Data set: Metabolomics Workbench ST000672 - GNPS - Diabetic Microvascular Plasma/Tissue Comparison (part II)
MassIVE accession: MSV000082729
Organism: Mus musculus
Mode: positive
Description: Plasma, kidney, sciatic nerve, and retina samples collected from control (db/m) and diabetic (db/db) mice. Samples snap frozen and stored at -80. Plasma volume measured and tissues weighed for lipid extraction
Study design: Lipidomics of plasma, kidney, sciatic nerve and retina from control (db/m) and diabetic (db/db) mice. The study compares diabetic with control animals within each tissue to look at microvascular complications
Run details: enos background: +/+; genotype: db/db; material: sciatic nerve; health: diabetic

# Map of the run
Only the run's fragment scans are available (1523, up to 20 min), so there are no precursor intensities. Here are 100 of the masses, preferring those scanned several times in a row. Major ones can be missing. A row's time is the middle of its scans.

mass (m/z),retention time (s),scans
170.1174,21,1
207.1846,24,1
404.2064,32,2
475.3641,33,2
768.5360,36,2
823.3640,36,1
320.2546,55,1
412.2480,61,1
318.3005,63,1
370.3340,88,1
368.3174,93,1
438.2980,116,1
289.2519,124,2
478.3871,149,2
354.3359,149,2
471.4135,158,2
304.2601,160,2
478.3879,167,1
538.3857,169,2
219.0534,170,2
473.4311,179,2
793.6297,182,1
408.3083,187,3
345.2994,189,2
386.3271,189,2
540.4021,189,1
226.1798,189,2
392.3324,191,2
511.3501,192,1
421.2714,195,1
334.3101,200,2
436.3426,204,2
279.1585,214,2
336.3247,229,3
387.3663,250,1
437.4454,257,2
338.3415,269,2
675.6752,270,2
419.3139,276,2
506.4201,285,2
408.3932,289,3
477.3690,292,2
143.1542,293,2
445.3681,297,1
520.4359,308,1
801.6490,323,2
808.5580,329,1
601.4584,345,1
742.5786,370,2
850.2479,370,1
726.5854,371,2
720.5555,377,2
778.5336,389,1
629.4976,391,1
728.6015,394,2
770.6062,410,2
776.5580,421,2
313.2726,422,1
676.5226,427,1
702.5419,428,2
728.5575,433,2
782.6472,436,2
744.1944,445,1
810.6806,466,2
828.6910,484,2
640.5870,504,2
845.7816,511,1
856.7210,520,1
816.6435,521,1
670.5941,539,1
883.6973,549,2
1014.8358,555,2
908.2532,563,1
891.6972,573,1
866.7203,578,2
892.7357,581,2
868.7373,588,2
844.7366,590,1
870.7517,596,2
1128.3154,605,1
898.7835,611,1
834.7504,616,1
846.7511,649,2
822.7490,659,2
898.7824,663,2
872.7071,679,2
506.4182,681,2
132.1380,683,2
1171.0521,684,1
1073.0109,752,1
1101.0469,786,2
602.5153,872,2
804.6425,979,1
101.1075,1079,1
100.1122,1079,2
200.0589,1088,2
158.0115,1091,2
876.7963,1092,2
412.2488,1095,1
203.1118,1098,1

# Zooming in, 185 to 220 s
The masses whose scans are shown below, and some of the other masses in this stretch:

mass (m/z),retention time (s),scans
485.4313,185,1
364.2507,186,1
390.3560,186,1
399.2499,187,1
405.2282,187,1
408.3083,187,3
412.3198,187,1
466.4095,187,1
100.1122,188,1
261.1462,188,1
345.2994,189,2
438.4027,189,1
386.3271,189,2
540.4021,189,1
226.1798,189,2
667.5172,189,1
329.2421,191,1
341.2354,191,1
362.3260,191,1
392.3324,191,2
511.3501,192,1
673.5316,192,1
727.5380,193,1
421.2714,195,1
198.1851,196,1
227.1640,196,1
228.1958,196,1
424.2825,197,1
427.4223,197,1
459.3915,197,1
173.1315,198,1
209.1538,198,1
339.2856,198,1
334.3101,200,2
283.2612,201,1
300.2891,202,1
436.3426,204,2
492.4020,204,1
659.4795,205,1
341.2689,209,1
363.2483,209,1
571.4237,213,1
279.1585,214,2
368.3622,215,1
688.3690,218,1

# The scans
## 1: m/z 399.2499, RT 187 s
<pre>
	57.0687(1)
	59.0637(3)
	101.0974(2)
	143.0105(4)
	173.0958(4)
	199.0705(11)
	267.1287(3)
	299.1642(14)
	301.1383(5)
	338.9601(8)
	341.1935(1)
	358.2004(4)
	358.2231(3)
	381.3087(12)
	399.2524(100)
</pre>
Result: Ion formula C18H40O7P+; adduct and structure open.

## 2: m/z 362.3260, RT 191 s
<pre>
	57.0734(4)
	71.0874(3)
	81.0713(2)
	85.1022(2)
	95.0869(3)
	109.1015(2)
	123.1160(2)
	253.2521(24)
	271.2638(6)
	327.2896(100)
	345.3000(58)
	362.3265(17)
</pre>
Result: Losses from the precursor: NH3 to 345.3000, H2O + NH3 to 327.2896. Probably MG 17:0, C20H40O4, as [M+NH4]+. (p = 0.83)

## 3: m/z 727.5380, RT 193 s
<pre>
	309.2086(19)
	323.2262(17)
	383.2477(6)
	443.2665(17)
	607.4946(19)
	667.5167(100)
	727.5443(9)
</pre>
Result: Losses from the precursor: C2H4O2 to 667.5167. Tentative formulas, best first: C38H81O8P2+, score 0.17; C40H76N2O7P+, score 0.13. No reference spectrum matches.

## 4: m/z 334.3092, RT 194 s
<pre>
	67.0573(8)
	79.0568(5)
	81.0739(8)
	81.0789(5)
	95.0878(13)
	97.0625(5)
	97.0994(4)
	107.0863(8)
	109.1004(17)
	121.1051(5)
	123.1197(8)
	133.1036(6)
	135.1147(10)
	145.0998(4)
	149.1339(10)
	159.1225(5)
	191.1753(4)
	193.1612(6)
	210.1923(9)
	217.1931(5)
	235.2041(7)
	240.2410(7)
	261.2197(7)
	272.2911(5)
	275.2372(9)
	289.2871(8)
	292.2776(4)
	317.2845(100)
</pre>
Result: Losses from the precursor: NH3 to 317.2845. Tentative formulas, best first: C22H40NO+, score 0.87. The first would be C22H39NO as [M+H]+. If C22H40NO+: fragments: 317.2845 C22H37O+, 109.1004 C8H13+. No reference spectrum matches.

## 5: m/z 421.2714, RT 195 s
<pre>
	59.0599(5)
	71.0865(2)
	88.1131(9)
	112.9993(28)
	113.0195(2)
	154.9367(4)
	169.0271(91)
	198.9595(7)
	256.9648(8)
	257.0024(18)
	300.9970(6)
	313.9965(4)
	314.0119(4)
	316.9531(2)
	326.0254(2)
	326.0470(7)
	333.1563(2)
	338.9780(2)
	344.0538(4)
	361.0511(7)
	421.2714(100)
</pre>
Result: Fragments with one fitting formula: 88.1131 C5H14N+, 59.0599 C2H7N2+. No formula scored well. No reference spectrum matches.

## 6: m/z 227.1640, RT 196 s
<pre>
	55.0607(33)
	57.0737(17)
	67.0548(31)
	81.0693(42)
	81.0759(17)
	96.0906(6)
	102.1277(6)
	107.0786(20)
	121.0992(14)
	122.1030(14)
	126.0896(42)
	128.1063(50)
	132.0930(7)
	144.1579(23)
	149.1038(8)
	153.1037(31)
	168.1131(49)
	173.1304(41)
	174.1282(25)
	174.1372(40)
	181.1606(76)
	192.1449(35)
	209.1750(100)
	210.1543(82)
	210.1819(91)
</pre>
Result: Assigned product ions: 81.0693 C6H9+, 67.0548 C5H7+. Ion formula probably C13H23O3+.

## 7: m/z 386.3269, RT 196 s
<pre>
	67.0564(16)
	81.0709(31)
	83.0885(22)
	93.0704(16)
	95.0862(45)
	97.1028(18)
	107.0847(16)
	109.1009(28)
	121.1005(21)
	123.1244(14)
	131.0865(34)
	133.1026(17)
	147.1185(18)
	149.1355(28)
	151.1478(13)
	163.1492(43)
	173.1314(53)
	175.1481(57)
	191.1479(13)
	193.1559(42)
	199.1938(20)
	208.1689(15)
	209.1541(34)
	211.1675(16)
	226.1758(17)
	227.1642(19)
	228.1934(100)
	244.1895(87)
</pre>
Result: Fragments with one fitting formula: 163.1492 C12H19+, 131.0865 C10H11+, 109.1009 C8H13+, 95.0862 C7H11+, 81.0709 C6H9+. No formula scored well. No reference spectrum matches.

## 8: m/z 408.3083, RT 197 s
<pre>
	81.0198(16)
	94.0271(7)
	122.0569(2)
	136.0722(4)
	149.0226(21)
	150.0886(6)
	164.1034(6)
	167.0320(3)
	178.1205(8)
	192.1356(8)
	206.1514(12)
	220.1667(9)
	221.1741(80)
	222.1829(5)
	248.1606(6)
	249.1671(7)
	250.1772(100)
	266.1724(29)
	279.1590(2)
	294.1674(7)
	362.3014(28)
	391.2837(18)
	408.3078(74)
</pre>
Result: Losses from the precursor: NH3 to 391.2837. Ion formula C24H42NO4+; adduct and structure open. This scan alone may not settle the call.

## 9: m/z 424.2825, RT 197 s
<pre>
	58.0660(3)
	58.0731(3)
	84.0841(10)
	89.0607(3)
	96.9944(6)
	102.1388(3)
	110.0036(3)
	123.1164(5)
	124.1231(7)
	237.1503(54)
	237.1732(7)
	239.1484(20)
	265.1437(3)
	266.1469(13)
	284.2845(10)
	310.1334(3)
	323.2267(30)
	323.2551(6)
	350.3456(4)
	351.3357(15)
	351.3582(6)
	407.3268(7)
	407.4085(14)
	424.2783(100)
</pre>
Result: Fragments with one fitting formula: 123.1164 C9H15+, 89.0607 C4H9O2+, 58.0660 C3H8N+. No formula scored well. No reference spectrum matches.

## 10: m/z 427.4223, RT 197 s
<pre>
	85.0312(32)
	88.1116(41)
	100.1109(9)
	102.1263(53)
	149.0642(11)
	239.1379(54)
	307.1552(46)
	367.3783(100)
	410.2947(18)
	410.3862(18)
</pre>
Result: Fragments with one fitting formula: 100.1109 C6H14N+, 88.1116 C5H14N+. No formula scored well. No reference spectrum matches.

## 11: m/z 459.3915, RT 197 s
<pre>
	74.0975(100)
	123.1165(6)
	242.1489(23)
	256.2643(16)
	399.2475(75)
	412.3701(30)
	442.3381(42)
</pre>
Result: Fragments with one fitting formula: 123.1165 C9H15+, 74.0975 C4H12N+. No formula scored well. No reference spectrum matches.

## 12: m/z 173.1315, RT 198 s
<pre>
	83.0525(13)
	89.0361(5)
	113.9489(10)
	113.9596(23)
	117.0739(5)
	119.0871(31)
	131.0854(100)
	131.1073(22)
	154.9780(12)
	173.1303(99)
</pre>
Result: Losses from the precursor: C3H6 to 131.0854. Ion formula C13H17+; adduct and structure open.

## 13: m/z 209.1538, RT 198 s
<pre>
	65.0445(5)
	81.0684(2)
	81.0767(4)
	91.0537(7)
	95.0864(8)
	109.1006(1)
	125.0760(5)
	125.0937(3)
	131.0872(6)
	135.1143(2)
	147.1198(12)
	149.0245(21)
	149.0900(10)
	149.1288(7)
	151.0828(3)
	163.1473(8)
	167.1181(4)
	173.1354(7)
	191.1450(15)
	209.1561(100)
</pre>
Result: Fragments with one fitting formula: 109.1006 C8H13+, 95.0864 C7H11+, 91.0537 C7H7+. Often a marker: 91.0537 (benzyl or tropylium); isomers are possible. No formula scored well. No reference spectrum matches.

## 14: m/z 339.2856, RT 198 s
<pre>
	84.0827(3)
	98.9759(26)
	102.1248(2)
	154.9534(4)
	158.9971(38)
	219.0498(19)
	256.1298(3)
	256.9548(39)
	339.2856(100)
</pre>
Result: Ion formula probably C19H40NaO3+. This ion alone may not settle the call.

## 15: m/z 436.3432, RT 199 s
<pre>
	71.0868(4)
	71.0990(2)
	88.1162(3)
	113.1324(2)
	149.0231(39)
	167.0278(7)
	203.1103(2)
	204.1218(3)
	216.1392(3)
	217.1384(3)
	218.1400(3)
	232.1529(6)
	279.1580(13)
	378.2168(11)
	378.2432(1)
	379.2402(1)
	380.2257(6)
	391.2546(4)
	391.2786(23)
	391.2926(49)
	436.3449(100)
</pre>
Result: Ion C26H46NO4+, likely [M+NH4]+ of C26H42O4; structure open.

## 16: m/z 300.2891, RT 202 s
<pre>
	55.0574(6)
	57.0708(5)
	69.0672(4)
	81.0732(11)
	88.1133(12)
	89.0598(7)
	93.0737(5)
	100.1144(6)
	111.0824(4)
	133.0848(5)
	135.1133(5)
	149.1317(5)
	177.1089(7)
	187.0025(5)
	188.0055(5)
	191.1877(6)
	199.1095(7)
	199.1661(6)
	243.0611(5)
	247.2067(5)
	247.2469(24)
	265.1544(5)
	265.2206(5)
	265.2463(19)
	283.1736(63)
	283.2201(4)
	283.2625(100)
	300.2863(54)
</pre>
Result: Losses from the precursor: NH3 to 283.2625. Fragments with one fitting formula: 89.0598 C4H9O2+, 57.0708 C4H9+. No formula scored well. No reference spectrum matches.

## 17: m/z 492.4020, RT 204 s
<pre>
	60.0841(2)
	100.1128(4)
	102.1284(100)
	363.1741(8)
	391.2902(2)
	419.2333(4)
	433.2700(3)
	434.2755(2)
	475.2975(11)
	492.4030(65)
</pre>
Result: Ion formula probably C30H54NO4+. This scan alone may not settle the call. (p = 0.79)

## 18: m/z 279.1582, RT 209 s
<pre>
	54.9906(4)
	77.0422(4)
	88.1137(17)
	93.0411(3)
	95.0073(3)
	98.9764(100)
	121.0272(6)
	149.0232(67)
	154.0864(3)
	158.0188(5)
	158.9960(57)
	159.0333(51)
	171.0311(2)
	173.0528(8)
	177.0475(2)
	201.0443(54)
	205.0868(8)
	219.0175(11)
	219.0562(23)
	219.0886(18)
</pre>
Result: Ion formula probably C16H23O4+. Possibly formed in the source. Some main peaks are unassigned, so the spectrum may be mixed.

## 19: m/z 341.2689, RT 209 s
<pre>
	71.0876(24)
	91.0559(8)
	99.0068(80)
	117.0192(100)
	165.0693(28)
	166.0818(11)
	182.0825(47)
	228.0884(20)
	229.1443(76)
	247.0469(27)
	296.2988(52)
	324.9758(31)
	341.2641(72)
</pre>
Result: Fragments: 229.1443 C12H21O4+, 117.0192 C4H5O4+, 99.0068 C4H3O3+. Ion formula probably C20H37O4+. (p = 0.66). Likely class: Fatty Acyls.
Chance of each structure for C20H36O4 [M+H]+:
Bis(2-ethylhexyl), CCCCC(CC)COC(=O)C=CC(=O)OCC(CC)CCCC, p=46%
other, p=54%

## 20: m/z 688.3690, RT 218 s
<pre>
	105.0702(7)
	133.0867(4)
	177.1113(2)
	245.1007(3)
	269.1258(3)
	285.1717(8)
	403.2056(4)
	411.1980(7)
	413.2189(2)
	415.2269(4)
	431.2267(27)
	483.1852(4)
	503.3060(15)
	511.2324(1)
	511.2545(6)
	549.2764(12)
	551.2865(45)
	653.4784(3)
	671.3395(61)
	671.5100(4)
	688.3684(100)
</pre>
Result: Fragments with one fitting formula: 105.0702 C8H9+. No formula scored well. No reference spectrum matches.

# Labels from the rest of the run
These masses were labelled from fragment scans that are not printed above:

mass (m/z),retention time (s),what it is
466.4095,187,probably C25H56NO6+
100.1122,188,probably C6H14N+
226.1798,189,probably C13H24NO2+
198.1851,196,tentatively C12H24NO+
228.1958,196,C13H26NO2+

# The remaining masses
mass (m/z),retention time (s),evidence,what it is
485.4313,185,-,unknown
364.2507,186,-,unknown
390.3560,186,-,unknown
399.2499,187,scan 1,probably C18H40O7P+
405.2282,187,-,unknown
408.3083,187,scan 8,probably C24H42NO4+
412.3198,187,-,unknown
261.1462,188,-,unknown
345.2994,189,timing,probably [M+H]+ of the molecule that gives 362.3260 (likely MG 17:0)
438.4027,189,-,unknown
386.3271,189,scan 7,unknown
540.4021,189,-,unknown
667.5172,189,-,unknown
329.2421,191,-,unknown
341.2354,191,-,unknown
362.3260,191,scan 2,"likely MG 17:0, C20H40O4 [M+NH4]+"
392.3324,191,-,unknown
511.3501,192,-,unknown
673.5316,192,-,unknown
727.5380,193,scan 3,unknown
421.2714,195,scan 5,unknown
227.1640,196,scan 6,tentatively C13H23O3+
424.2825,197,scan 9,unknown
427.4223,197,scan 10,unknown
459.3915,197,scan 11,unknown
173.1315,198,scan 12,probably C13H17+
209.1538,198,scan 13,unknown
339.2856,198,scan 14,tentatively C19H40NaO3+
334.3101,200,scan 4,unknown
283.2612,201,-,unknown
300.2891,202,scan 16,unknown
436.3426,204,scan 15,probably C26H42O4 [M+NH4]+
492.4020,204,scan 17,tentatively C30H54NO4+
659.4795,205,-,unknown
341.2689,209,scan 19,tentatively C20H37O4+
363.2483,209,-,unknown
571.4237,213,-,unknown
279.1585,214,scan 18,tentatively C16H23O4+ (the spectrum may be mixed)
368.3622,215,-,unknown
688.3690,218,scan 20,unknown

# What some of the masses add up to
- At 191 s, 2 masses probably come from one molecule, likely MG 17:0 (C20H40O4): 362.3260 [M+NH4]+ and 345.2994 [M+H]+.